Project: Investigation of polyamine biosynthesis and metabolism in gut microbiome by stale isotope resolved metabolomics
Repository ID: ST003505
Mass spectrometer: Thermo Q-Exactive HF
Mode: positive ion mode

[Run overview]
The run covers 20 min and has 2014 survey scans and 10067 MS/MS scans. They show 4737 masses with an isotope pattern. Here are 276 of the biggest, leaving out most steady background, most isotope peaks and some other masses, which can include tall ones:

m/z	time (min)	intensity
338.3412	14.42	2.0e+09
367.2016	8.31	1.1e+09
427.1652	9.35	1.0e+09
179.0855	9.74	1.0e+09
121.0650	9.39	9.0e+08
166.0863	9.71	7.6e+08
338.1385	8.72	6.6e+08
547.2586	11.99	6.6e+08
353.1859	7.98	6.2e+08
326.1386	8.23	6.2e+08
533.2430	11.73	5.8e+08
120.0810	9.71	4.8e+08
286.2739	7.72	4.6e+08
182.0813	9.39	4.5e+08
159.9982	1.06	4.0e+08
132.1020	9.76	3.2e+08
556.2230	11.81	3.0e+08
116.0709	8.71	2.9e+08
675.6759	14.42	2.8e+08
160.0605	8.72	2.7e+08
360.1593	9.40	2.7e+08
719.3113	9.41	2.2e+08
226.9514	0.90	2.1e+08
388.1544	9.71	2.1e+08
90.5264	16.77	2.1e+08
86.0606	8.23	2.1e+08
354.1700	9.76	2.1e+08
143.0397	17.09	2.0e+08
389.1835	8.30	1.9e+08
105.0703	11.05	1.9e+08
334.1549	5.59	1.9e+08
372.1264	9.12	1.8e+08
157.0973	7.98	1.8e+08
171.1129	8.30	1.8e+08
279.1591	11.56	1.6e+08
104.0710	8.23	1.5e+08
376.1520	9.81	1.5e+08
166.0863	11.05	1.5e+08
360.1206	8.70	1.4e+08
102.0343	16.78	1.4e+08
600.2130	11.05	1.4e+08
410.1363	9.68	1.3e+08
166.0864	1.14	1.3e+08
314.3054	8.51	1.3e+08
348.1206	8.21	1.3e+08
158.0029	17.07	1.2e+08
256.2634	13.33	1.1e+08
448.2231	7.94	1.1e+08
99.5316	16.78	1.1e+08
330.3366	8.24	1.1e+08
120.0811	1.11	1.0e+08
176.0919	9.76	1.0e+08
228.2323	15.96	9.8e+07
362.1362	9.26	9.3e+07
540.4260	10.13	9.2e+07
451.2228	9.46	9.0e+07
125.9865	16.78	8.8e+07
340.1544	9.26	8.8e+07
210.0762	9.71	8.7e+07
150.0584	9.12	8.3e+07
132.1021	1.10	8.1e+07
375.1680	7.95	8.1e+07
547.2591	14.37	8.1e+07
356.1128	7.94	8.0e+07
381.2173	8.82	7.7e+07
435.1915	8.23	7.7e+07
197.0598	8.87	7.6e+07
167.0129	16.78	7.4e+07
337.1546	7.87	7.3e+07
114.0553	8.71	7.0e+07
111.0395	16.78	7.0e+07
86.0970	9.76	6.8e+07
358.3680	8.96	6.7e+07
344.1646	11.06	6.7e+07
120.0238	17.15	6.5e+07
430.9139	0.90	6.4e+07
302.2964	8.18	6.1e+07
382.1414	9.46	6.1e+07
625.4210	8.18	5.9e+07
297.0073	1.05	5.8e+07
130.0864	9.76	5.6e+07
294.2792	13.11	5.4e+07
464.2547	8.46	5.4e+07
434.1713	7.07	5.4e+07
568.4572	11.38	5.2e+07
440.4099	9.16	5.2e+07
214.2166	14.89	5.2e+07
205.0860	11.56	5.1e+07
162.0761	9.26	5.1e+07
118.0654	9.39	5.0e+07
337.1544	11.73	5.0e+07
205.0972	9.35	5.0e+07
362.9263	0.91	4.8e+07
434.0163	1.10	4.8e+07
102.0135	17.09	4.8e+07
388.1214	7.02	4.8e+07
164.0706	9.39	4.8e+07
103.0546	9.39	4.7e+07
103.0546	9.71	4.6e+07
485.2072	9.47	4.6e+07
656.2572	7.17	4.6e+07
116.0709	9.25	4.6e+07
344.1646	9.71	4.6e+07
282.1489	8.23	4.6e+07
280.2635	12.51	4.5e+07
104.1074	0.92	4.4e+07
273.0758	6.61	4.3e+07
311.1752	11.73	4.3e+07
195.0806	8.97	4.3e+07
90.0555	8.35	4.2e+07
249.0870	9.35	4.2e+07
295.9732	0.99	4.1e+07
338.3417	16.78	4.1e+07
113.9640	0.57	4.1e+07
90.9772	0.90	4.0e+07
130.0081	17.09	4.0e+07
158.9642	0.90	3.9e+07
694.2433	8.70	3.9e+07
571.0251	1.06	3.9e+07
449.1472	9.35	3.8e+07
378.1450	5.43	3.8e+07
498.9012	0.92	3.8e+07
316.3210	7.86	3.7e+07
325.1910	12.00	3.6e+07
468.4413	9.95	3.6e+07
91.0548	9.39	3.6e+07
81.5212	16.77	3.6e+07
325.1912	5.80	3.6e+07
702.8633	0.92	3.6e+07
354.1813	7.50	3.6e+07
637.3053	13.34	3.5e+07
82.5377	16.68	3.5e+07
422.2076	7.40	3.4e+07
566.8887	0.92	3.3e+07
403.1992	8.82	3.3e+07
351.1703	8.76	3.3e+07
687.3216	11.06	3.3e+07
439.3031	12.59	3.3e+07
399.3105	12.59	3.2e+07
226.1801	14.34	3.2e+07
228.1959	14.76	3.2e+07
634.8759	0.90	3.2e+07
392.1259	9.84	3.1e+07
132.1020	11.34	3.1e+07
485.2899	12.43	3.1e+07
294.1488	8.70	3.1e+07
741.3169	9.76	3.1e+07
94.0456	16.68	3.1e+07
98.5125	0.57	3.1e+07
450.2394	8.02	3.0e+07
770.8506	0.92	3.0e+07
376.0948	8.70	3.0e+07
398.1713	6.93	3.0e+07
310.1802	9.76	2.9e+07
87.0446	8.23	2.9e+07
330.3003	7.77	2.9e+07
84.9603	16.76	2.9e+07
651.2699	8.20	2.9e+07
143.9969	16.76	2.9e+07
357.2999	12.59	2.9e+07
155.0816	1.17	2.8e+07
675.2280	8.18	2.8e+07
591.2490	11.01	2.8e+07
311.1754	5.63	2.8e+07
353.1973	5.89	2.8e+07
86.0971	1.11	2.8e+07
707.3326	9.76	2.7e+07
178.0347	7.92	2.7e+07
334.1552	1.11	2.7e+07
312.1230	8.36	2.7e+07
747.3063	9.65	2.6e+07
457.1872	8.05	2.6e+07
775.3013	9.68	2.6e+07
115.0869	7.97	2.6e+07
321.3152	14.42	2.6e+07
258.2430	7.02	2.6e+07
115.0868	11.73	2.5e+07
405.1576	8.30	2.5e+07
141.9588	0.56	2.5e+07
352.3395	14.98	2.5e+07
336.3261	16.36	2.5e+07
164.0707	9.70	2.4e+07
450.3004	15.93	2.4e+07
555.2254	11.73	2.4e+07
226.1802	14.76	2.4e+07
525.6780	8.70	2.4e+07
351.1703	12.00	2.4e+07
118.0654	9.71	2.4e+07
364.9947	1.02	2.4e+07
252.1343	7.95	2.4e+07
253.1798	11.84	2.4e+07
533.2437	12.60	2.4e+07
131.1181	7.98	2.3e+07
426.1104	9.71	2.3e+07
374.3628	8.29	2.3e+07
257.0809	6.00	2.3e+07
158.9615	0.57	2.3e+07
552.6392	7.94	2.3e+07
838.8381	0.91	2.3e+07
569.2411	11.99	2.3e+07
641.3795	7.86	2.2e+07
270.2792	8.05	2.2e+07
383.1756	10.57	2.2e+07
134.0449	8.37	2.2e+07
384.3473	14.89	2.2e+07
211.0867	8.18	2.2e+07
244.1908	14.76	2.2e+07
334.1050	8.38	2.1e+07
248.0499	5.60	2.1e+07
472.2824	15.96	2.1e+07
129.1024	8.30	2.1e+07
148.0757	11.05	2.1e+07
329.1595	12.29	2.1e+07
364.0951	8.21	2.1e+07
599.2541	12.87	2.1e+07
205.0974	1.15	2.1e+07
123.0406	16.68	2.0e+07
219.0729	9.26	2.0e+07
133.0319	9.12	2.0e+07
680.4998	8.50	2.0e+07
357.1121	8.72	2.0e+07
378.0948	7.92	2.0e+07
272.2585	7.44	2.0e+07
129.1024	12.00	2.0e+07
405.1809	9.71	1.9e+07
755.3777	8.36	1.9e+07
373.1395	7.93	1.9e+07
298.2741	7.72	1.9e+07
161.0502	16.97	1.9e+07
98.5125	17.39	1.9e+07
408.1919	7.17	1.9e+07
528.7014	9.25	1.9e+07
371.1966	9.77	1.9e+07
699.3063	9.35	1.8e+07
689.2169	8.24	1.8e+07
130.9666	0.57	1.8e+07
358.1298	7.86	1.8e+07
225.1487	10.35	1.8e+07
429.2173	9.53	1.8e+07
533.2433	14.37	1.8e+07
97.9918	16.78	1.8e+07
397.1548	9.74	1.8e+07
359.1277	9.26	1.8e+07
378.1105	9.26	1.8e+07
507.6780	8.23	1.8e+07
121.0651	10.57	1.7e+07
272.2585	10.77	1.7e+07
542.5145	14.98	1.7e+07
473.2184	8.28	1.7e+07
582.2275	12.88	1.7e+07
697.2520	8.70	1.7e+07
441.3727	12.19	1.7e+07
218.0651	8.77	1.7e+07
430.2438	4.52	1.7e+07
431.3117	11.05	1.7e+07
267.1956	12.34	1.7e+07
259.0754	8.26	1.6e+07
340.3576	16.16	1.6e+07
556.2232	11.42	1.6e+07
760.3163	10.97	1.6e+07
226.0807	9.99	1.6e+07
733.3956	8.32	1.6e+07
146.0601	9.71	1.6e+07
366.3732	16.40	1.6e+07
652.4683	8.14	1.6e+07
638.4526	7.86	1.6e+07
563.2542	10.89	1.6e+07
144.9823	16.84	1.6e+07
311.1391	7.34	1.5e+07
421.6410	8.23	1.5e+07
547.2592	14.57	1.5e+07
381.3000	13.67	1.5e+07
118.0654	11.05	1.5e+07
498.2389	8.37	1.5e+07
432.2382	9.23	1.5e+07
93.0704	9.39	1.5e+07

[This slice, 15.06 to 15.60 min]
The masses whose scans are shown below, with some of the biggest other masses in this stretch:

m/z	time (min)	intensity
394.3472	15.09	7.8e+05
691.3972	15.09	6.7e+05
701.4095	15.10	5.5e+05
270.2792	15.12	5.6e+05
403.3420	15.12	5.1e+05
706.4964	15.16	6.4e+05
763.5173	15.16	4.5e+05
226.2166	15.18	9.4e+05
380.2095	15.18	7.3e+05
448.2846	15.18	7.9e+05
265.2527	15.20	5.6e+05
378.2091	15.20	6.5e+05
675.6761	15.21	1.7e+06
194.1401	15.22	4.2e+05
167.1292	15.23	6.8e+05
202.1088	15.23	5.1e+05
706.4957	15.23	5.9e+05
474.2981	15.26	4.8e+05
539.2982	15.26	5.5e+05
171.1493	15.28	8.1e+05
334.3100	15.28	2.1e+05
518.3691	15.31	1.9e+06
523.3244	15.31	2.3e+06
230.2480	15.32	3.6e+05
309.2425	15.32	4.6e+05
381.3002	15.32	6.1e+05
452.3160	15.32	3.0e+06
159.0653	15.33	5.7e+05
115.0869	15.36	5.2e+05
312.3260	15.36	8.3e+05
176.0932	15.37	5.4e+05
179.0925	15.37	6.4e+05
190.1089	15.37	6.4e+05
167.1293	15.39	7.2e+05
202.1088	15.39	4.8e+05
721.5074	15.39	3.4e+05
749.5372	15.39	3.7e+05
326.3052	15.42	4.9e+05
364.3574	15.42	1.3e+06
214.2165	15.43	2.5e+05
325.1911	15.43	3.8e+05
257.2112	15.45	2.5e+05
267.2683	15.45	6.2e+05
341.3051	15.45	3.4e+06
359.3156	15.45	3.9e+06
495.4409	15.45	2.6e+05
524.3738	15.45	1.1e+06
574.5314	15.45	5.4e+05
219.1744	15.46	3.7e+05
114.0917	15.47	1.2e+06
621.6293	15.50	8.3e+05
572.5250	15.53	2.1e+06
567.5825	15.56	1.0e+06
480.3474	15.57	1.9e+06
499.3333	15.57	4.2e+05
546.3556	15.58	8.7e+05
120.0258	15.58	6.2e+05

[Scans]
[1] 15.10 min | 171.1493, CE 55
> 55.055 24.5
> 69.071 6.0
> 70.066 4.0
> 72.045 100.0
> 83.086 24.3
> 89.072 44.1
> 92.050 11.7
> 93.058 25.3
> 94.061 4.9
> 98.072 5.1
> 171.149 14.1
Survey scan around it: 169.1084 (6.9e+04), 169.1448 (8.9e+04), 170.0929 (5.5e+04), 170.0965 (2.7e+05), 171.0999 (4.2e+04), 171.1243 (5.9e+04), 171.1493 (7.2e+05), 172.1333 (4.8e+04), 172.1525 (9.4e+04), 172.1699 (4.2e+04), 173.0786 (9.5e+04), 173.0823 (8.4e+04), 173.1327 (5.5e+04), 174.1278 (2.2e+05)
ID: C9H19N2O+; most likely C9H18N2O as [M+H]+. No structure assigned. (p = 0.89).
Chance of each structure for C9H18N2O [M+H]+:
  3-Cyclohexyl-1,1-dimethylurea, CN(C)C(=O)NC1CCCCC1: 0.18
  not listed: 0.82
Peak assignments:
  55.055 C4H7+
  69.071 C5H9+
  70.066 C4H8N+
  72.045 C3H6NO+
  83.086 C6H11+
  89.072 C3H9N2O+
  92.050 C6H6N+
  93.058 C6H7N+•
  171.149 C9H19N2O+ precursor

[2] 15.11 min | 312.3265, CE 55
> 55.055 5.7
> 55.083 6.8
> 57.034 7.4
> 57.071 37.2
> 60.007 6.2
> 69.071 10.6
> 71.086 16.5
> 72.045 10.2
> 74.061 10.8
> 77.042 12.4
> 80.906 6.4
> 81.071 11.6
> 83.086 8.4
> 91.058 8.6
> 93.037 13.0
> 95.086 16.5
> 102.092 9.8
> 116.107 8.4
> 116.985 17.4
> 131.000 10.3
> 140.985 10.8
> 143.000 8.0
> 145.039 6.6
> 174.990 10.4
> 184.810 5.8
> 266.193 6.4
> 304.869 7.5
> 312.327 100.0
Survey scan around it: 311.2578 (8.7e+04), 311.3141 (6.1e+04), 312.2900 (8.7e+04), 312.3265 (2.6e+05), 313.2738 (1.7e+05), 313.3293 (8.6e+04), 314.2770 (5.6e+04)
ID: The ion is C20H42NO+. (p = 0.90).
Peak assignments:
  55.055 C4H7+
  57.034 C3H5O+
  57.071 C4H9+
  69.071 C5H9+
  71.086 C5H11+
  72.045 C3H6NO+
  74.061 C3H8NO+
  81.071 C6H9+
  83.086 C6H11+
  95.086 C7H11+
  102.092 C5H12NO+
  116.107 C6H14NO+
  312.327 C20H42NO+ precursor

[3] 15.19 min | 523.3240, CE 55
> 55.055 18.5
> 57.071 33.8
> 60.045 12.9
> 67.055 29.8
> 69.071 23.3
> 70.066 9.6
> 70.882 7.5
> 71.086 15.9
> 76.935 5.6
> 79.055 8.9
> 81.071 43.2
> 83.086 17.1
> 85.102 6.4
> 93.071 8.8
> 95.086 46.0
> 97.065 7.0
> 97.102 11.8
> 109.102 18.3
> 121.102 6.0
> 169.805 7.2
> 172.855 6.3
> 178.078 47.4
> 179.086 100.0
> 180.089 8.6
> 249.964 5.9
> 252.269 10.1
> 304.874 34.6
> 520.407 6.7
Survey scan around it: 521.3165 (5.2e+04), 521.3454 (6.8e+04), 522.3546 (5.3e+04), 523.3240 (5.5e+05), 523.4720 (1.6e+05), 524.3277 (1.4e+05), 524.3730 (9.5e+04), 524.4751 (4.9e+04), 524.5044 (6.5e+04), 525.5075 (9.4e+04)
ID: C27H48NaO8+; most likely C27H48O8 as [M+Na]+. No structure assigned. Another ion of the same compound would help confirm this. (p = 0.87).
Peak assignments:
  55.055 C4H7+
  57.071 C4H9+
  67.055 C5H7+
  69.071 C5H9+
  71.086 C5H11+
  79.055 C6H7+
  81.071 C6H9+
  83.086 C6H11+
  85.102 C6H13+
  93.071 C7H9+
  95.086 C7H11+
  97.065 C6H9O+
  97.102 C7H13+
  109.102 C8H13+
  121.102 C9H13+
  178.078 C14H10+•
  179.086 C14H11+

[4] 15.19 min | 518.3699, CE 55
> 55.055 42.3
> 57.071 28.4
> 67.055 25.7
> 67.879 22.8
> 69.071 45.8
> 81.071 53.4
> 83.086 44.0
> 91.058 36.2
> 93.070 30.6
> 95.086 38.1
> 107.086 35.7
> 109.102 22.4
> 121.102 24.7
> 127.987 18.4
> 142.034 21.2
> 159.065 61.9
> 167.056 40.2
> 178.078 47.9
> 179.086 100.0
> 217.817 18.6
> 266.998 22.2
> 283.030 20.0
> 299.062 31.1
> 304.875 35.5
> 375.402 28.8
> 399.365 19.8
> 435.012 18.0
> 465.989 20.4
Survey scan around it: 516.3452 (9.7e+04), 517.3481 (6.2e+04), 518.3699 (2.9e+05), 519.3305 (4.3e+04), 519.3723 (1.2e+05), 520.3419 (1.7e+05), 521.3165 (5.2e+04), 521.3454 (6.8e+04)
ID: Comes out with scan 3, and the two masses fit one molecule, C27H48O8, as [M+Na]+ there and [M+NH4]+ here. That would make the ion C27H52NO8+.
Peak assignments:
  55.055 C4H7+
  57.071 C4H9+
  67.055 C5H7+
  69.071 C5H9+
  81.071 C6H9+
  83.086 C6H11+
  93.070 C7H9+
  95.086 C7H11+
  107.086 C8H11+
  109.102 C8H13+
  121.102 C9H13+
  159.065 C7H11O4+
  167.056 C5H11O6+
  178.078 C14H10+•
  179.086 C14H11+

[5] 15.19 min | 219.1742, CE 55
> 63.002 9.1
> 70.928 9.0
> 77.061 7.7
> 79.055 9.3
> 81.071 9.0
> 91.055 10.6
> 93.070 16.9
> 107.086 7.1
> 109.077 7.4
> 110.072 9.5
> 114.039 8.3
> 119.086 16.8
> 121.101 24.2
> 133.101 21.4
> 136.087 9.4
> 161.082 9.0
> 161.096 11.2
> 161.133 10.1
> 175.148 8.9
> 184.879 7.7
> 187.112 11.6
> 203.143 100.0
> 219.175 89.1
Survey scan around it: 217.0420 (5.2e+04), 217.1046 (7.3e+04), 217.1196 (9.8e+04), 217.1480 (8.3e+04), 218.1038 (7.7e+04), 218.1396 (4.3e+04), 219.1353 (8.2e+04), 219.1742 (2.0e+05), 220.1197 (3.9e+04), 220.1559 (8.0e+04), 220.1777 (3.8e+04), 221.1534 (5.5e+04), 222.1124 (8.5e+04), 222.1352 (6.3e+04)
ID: [M+H-H2O]+ of C15H24O2; a weak lead is 3,5-Di-tert-butyl-4-hydroxybenzyl alcohol, CC(C)(C)c1cc(CO)cc(C(C)(C)C)c1O or something close to it. (p = 0.56). Likely class: Benzene and substituted derivatives.
Chance of each structure for C15H24O2 [M+H-H2O]+:
  3,5-Di-tert-butyl-4-hydroxybenzyl alcohol, CC(C)(C)c1cc(CO)cc(C(C)(C)C)c1O: 0.31
  2,6-di-tert-butyl-4-methoxyphenol, COc1cc(C(C)(C)C)c(O)c(C(C)(C)C)c1: 0.03
  not listed: 0.66
Peak assignments:
  79.055 C6H7+
  81.071 C6H9+
  91.055 C7H7+
  93.070 C7H9+
  107.086 C8H11+
  119.086 C9H11+
  121.101 C9H13+
  133.101 C10H13+
  161.096 C11H13O+
  161.133 C12H17+
  203.143 C14H19O+
  219.175 C15H23O+ precursor

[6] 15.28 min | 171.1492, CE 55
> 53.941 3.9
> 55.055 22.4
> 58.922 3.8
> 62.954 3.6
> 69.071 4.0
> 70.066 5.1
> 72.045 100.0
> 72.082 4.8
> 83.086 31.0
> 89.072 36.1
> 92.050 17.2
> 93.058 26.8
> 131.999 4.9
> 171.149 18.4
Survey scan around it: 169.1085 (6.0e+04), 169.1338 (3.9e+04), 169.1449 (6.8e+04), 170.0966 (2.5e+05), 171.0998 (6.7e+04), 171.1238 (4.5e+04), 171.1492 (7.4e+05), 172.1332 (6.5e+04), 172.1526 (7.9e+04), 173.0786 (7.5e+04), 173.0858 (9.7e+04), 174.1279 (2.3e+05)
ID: C9H19N2O+; most likely C9H18N2O as [M+H]+. No structure assigned. (p = 0.88).
Chance of each structure for C9H18N2O [M+H]+:
  3-Cyclohexyl-1,1-dimethylurea, CN(C)C(=O)NC1CCCCC1: 0.17
  not listed: 0.83
Peak assignments:
  55.055 C4H7+
  69.071 C5H9+
  70.066 C4H8N+
  72.045 C3H6NO+
  72.082 C4H10N+
  83.086 C6H11+
  89.072 C3H9N2O+
  92.050 C6H6N+
  93.058 C6H7N+•
  171.149 C9H19N2O+ precursor

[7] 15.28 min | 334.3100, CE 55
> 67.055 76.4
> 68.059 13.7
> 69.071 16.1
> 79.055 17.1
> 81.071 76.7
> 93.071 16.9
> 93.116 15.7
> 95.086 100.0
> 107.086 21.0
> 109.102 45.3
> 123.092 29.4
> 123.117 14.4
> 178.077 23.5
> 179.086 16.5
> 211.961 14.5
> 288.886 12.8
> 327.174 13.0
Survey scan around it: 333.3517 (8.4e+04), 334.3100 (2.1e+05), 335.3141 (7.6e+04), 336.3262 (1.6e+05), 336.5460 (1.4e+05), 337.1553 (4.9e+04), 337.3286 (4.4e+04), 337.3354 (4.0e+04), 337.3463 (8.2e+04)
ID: The ion is C22H40NO+. (p = 0.97).
Peak assignments:
  67.055 C5H7+
  69.071 C5H9+
  79.055 C6H7+
  81.071 C6H9+
  93.071 C7H9+
  95.086 C7H11+
  107.086 C8H11+
  109.102 C8H13+
  123.117 C9H15+

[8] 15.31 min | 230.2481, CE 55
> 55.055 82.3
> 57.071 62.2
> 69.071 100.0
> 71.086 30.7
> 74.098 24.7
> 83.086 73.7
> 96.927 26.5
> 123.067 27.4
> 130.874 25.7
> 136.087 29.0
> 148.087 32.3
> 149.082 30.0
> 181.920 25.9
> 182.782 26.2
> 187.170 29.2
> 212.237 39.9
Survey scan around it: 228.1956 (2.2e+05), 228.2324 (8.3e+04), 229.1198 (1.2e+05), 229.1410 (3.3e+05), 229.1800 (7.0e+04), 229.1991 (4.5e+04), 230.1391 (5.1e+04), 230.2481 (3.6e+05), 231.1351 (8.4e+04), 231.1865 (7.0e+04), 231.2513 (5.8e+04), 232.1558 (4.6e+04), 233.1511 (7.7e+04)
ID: The ion is C14H32NO+. (p = 0.94).
Chance of each structure for C14H31NO [M+H]+:
  1-aminotetradecan-2-ol, CCCCCCCCCCCCC(O)CN: 0.11
  12-(dimethylamino)dodecan-6-ol, CCCCCC(O)CCCCCCN(C)C: 0.05
  3-amino-2-methyltridecan-4-ol, CCCCCCCCCC(O)C(N)C(C)C: 0.05
  not listed: 0.79
Peak assignments:
  55.055 C4H7+
  57.071 C4H9+
  69.071 C5H9+
  71.086 C5H11+
  74.098 C4H12N+
  83.086 C6H11+

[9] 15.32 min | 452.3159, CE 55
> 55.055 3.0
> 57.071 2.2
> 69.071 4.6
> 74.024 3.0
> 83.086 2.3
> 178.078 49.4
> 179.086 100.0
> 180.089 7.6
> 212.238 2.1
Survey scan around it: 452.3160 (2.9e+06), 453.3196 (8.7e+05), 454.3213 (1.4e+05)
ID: The ion is C29H42NO3+. (p = 0.94). Likely class: Fluorenes.
Peak assignments:
  69.071 C5H9+
  178.078 C14H10+•
  179.086 C14H11+

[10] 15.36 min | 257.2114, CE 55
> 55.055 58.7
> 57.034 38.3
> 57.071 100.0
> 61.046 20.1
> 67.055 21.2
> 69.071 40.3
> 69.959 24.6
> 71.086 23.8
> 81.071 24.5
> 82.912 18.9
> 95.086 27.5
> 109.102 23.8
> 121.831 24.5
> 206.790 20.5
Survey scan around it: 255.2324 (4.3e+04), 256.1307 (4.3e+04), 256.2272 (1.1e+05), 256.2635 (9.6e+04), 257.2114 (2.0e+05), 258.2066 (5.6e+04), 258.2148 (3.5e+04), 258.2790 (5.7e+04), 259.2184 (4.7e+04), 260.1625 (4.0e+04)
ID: The ion is C15H29O3+. (p = 0.99).
Peak assignments:
  55.055 C4H7+
  57.034 C3H5O+
  57.071 C4H9+
  67.055 C5H7+
  69.071 C5H9+
  71.086 C5H11+
  81.071 C6H9+
  95.086 C7H11+
  109.102 C8H13+

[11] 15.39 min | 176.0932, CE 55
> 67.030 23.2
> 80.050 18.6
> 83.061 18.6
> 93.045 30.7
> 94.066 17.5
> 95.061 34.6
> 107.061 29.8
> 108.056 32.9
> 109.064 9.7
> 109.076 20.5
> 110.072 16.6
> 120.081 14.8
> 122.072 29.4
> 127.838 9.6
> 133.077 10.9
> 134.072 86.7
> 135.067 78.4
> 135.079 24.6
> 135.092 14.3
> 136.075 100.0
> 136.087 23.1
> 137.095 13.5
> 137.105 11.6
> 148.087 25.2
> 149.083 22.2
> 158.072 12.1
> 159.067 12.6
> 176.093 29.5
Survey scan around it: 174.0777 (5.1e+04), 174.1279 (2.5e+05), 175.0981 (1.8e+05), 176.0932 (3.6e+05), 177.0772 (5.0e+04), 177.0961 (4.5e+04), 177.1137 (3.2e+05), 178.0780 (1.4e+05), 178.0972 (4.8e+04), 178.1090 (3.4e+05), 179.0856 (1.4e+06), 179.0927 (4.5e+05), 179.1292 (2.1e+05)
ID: The ion is C8H10N5+. (p = 0.99).
Peak assignments:
  67.030 C3H3N2+
  80.050 C5H6N+
  83.061 C4H7N2+
  93.045 C5H5N2+
  94.066 C6H8N+
  95.061 C5H7N2+
  107.061 C6H7N2+
  108.056 C5H6N3+
  109.076 C6H9N2+
  110.072 C5H8N3+
  122.072 C6H8N3+
  134.072 C7H8N3+
  135.067 C6H7N4+
  135.079 C7H9N3+•
  136.075 C6H8N4+•
  136.087 C7H10N3+
  149.083 C7H9N4+
  159.067 C8H7N4+
  176.093 C8H10N5+ precursor

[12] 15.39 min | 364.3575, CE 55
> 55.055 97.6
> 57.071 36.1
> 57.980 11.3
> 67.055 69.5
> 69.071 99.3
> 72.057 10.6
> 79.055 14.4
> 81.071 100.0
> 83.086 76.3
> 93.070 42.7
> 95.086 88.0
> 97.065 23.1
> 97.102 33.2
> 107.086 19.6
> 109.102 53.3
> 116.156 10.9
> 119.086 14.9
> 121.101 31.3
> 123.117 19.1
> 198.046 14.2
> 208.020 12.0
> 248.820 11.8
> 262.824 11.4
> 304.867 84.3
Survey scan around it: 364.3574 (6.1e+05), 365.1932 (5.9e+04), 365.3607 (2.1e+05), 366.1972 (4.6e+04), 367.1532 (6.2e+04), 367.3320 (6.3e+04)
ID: The ion is C24H46NO+. (p = 1.00).
Peak assignments:
  55.055 C4H7+
  57.071 C4H9+
  67.055 C5H7+
  69.071 C5H9+
  79.055 C6H7+
  81.071 C6H9+
  83.086 C6H11+
  93.070 C7H9+
  95.086 C7H11+
  97.065 C6H9O+
  97.102 C7H13+
  107.086 C8H11+
  109.102 C8H13+
  119.086 C9H11+
  121.101 C9H13+
  123.117 C9H15+

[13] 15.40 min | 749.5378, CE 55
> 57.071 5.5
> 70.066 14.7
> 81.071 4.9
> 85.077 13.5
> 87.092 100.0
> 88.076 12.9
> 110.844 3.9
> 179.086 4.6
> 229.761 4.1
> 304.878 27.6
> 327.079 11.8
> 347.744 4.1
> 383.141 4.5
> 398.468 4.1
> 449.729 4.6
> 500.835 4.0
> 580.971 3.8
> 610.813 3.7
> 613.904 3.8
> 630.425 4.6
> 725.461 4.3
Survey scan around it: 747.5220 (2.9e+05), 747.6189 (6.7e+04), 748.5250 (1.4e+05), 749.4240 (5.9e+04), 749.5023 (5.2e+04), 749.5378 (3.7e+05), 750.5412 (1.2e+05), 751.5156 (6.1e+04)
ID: Small ions: 88.076 C4H10NO+, 87.092 C4H11N2+, 85.077 C4H9N2+, 70.066 C4H8N+. Candidate ion formulas, none certain: C36H73N6O10+ 0.32. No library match.

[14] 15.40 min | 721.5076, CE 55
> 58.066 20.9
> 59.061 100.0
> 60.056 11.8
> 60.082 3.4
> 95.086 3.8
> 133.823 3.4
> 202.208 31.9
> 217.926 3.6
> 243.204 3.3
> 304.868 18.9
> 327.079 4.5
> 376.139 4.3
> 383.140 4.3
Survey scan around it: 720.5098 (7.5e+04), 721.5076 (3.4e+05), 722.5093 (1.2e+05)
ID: Best ion formula, uncertain: C44H70N2O4P+. Another ion of the same compound would help confirm this. (p = 0.62).
Peak assignments:
  58.066 C3H8N+
  59.061 C2H7N2+

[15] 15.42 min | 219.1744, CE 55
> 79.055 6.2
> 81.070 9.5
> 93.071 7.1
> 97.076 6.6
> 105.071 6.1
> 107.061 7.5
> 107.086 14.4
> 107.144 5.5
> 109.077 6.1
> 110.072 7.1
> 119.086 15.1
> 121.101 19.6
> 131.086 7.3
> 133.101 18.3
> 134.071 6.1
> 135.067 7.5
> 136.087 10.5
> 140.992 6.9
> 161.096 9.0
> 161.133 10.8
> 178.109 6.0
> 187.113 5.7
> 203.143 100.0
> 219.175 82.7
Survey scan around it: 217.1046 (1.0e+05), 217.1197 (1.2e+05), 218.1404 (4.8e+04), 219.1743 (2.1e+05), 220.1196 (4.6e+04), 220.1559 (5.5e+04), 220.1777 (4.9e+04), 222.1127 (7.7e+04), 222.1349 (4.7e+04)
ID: [M+H-H2O]+ of C15H24O2; a weak lead is 3,5-Di-tert-butyl-4-hydroxybenzyl alcohol, CC(C)(C)c1cc(CO)cc(C(C)(C)C)c1O or something close to it. (p = 0.56). Likely class: Benzene and substituted derivatives.
Chance of each structure for C15H24O2 [M+H-H2O]+:
  3,5-Di-tert-butyl-4-hydroxybenzyl alcohol, CC(C)(C)c1cc(CO)cc(C(C)(C)C)c1O: 0.31
  2,6-di-tert-butyl-4-methoxyphenol, COc1cc(C(C)(C)C)c(O)c(C(C)(C)C)c1: 0.03
  not listed: 0.66
Peak assignments:
  79.055 C6H7+
  81.070 C6H9+
  93.071 C7H9+
  105.071 C8H9+
  107.086 C8H11+
  119.086 C9H11+
  121.101 C9H13+
  131.086 C10H11+
  133.101 C10H13+
  161.096 C11H13O+
  161.133 C12H17+
  203.143 C14H19O+
  219.175 C15H23O+ precursor

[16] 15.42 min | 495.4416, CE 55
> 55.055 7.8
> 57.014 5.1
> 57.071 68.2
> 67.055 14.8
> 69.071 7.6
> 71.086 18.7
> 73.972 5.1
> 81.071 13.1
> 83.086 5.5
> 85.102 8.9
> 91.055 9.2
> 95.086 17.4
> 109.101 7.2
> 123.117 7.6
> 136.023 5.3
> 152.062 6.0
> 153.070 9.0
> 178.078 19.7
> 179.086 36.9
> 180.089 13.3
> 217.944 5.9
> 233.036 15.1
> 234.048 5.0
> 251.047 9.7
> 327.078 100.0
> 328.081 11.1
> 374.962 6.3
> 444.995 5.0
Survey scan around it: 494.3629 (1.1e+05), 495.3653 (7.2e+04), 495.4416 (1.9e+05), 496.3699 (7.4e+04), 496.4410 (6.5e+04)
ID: Small ions: 123.117 C9H15+, 109.101 C8H13+, 95.086 C7H11+, 91.055 C7H7+, 85.102 C6H13+, 83.086 C6H11+, 81.071 C6H9+, 71.086 C5H11+, 69.071 C5H9+, 67.055 C5H7+, 57.071 C4H9+. Formula: undetermined. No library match.

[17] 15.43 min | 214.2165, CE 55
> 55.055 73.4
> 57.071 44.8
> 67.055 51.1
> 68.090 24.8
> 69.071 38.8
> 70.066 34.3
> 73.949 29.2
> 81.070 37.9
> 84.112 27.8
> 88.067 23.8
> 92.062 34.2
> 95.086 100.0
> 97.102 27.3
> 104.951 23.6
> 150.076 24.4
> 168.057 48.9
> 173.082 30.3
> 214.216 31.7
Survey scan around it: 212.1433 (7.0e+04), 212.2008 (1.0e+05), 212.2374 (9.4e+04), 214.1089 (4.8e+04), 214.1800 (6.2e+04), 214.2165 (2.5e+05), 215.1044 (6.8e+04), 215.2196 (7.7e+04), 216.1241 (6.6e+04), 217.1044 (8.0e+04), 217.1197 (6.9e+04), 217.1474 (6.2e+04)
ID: Best ion formula, uncertain: C13H28NO+. (p = 0.79).
Chance of each structure for C13H27NO [M+H]+:
  1-aminotridec-3-en-2-ol, CCCCCCCCCC=CC(O)CN: 0.05
  1-aminotridec-4-en-2-ol, CCCCCCCCC=CCC(O)CN: 0.03
  CCCCCCCC1CCC(O)C(C)N1 (in silico): 0.03
  not listed: 0.89
Peak assignments:
  55.055 C4H7+
  57.071 C4H9+
  67.055 C5H7+
  69.071 C5H9+
  70.066 C4H8N+
  81.070 C6H9+
  95.086 C7H11+
  97.102 C7H13+
  214.216 C13H28NO+ precursor

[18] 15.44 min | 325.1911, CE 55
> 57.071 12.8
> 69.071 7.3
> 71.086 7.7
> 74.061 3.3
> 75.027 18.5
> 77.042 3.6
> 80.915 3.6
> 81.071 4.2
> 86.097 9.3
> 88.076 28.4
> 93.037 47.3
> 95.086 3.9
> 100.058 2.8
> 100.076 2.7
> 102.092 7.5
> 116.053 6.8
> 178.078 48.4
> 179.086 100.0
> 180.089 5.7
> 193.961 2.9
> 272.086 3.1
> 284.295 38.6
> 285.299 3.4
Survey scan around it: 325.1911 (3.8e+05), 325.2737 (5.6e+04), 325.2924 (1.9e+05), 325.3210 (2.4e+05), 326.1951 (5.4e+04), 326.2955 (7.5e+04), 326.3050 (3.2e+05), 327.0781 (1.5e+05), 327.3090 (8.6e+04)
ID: Best ion formula, uncertain: C20H25N2O2+. The call may need more than this one scan. (p = 0.84) The spectrum may be mixed.
Peak assignments:
  57.071 C4H9+
  69.071 C5H9+
  71.086 C5H11+
  81.071 C6H9+
  86.097 C5H12N+
  88.076 C4H10NO+
  102.092 C5H12NO+
  178.078 C14H10+•
  179.086 C14H11+

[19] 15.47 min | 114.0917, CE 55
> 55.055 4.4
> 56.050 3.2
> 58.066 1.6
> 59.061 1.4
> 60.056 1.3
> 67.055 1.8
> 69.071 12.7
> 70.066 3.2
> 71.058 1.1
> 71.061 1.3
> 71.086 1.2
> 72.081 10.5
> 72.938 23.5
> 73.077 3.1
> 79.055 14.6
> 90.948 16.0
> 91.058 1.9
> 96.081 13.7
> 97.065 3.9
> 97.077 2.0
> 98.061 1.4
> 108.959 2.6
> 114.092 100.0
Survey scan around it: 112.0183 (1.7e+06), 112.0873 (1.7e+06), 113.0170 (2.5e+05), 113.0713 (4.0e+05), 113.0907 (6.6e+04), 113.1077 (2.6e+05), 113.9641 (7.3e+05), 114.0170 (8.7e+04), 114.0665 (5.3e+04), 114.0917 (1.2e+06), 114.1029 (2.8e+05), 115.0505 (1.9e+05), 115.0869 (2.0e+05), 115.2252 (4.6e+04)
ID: The ion is C6H12NO+. (p = 1.00).
Peak assignments:
  55.055 C4H7+
  56.050 C3H6N+
  58.066 C3H8N+
  67.055 C5H7+
  69.071 C5H9+
  70.066 C4H8N+
  71.086 C5H11+
  72.081 C4H10N+
  79.055 C6H7+
  96.081 C6H10N+
  97.065 C6H9O+
  98.061 C5H8NO+
  114.092 C6H12NO+ precursor

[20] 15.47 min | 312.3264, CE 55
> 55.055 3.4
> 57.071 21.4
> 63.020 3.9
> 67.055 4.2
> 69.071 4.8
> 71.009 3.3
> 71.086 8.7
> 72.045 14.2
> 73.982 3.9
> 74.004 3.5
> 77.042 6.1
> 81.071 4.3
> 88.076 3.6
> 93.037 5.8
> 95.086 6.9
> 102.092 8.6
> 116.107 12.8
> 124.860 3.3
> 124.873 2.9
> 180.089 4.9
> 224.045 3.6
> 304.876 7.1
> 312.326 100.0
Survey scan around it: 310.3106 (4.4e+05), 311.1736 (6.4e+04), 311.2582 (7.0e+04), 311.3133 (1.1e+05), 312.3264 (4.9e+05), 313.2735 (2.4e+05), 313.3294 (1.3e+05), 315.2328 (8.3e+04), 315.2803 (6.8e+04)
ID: Best ion formula, uncertain: C20H42NO+. (p = 0.87).
Chance of each structure for C20H41NO [M+H]+:
  Icosanamide, CCCCCCCCCCCCCCCCCCCC(N)=O: 0.25
  N,N-dimethyloctadecanamide, CCCCCCCCCCCCCCCCCC(=O)N(C)C: 0.06
  not listed: 0.69
Peak assignments:
  55.055 C4H7+
  57.071 C4H9+
  67.055 C5H7+
  69.071 C5H9+
  71.086 C5H11+
  72.045 C3H6NO+
  81.071 C6H9+
  88.076 C4H10NO+
  95.086 C7H11+
  102.092 C5H12NO+
  116.107 C6H14NO+
  312.326 C20H42NO+ precursor

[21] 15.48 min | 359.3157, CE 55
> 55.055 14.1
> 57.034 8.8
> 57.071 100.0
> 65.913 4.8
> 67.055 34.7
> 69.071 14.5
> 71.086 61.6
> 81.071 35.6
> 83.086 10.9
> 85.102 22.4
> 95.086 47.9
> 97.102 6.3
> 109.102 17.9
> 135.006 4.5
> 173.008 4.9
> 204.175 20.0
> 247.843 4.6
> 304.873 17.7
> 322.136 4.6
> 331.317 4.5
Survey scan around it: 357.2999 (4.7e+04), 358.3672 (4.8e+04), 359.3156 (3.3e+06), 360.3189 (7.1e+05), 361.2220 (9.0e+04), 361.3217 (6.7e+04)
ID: [M+H]+ of MG 18:0, C21H42O4; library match, given at the level the spectrum supports. Branching and the place of the chain on the backbone are not determined. Compound class: monoacylglycerol.
Peak assignments:
  55.055 C4H7+
  57.034 C3H5O+
  57.071 C4H9+
  67.055 C5H7+
  69.071 C5H9+
  71.086 C5H11+
  81.071 C6H9+
  83.086 C6H11+
  85.102 C6H13+
  95.086 C7H11+
  97.102 C7H13+
  109.102 C8H13+

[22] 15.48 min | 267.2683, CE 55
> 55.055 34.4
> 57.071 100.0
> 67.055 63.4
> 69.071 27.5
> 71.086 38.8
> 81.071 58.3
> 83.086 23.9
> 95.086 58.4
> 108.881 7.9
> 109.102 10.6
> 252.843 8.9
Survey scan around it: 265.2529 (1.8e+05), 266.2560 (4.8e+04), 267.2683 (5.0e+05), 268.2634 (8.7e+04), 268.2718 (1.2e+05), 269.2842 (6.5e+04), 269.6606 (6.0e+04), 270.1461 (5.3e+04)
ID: The ion is C18H35O+. (p = 1.00). Likely class: Fatty Acyls.
Peak assignments:
  55.055 C4H7+
  57.071 C4H9+
  67.055 C5H7+
  69.071 C5H9+
  71.086 C5H11+
  81.071 C6H9+
  83.086 C6H11+
  95.086 C7H11+
  109.102 C8H13+

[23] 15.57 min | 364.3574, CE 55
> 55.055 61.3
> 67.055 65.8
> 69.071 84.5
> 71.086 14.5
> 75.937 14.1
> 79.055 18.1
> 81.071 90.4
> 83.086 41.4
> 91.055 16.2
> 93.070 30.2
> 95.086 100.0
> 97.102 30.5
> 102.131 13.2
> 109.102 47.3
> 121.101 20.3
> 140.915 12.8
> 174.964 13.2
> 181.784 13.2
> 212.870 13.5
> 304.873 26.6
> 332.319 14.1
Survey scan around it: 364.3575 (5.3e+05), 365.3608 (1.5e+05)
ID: The ion is C24H46NO+. (p = 1.00).
Peak assignments:
  55.055 C4H7+
  67.055 C5H7+
  69.071 C5H9+
  71.086 C5H11+
  79.055 C6H7+
  81.071 C6H9+
  83.086 C6H11+
  91.055 C7H7+
  93.070 C7H9+
  95.086 C7H11+
  97.102 C7H13+
  109.102 C8H13+
  121.101 C9H13+

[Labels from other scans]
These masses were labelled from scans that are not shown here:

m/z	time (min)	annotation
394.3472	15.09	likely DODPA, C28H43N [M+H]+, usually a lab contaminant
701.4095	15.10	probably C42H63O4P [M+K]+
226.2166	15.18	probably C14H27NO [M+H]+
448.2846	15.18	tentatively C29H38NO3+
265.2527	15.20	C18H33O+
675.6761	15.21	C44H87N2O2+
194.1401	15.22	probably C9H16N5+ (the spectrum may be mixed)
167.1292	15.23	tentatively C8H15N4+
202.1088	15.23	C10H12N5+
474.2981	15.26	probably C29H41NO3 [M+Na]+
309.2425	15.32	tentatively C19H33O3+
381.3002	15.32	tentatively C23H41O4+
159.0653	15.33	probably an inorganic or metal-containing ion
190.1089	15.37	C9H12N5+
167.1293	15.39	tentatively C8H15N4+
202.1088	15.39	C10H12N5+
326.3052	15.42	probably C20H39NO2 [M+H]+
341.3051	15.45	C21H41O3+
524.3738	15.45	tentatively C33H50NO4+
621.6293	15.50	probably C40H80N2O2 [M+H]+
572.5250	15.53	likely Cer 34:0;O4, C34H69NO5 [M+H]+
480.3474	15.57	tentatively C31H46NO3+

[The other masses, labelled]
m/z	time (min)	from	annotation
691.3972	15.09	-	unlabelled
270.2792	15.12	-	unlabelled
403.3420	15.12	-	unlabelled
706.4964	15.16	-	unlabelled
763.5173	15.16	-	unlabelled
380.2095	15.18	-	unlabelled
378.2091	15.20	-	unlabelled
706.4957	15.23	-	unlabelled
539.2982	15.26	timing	probably [M+K]+ of the molecule that gives 523.3244 (C27H48O8)
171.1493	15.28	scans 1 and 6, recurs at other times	probably C9H18N2O [M+H]+ (perhaps background, or a peak's tail)
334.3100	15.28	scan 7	C22H40NO+
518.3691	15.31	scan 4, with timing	probably [M+NH4]+ of the molecule that gives 523.3244 (C27H48O8)
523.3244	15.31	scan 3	probably C27H48O8 [M+Na]+
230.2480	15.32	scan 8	C14H32NO+
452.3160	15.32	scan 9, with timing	probably [M+H]+ of the molecule that gives 474.2981 (C29H41NO3)
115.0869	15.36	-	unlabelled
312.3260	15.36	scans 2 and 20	C20H42NO+
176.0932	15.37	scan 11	C8H10N5+
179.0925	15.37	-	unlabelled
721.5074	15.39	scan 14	tentatively C44H70N2O4P+
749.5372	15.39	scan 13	unlabelled
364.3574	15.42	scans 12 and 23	C24H46NO+
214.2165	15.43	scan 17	tentatively C13H28NO+
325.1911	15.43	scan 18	tentatively C20H25N2O2+ (the spectrum may be mixed)
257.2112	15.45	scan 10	C15H29O3+
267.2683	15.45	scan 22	C18H35O+
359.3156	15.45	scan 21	putatively MG 18:0, C21H42O4 [M+H]+
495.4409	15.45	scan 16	unlabelled
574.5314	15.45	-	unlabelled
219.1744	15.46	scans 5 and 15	tentatively 3,5-Di-tert-butyl-4-hydroxybenzyl alcohol or an isomer, C15H24O2 [M+H-H2O]+, usually a lab contaminant
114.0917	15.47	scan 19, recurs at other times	C6H12NO+ (perhaps background, or a peak's tail)
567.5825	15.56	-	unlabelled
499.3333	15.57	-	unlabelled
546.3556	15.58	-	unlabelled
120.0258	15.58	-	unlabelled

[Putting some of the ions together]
- At 15.26 min, 2 masses probably come from one molecule, C29H41NO3: 474.2981 [M+Na]+ and 452.3160 [M+H]+.
- At 15.31 min, 3 masses probably come from one molecule, C27H48O8: 523.3244 [M+Na]+, 518.3691 [M+NH4]+ and 539.2982 [M+K]+.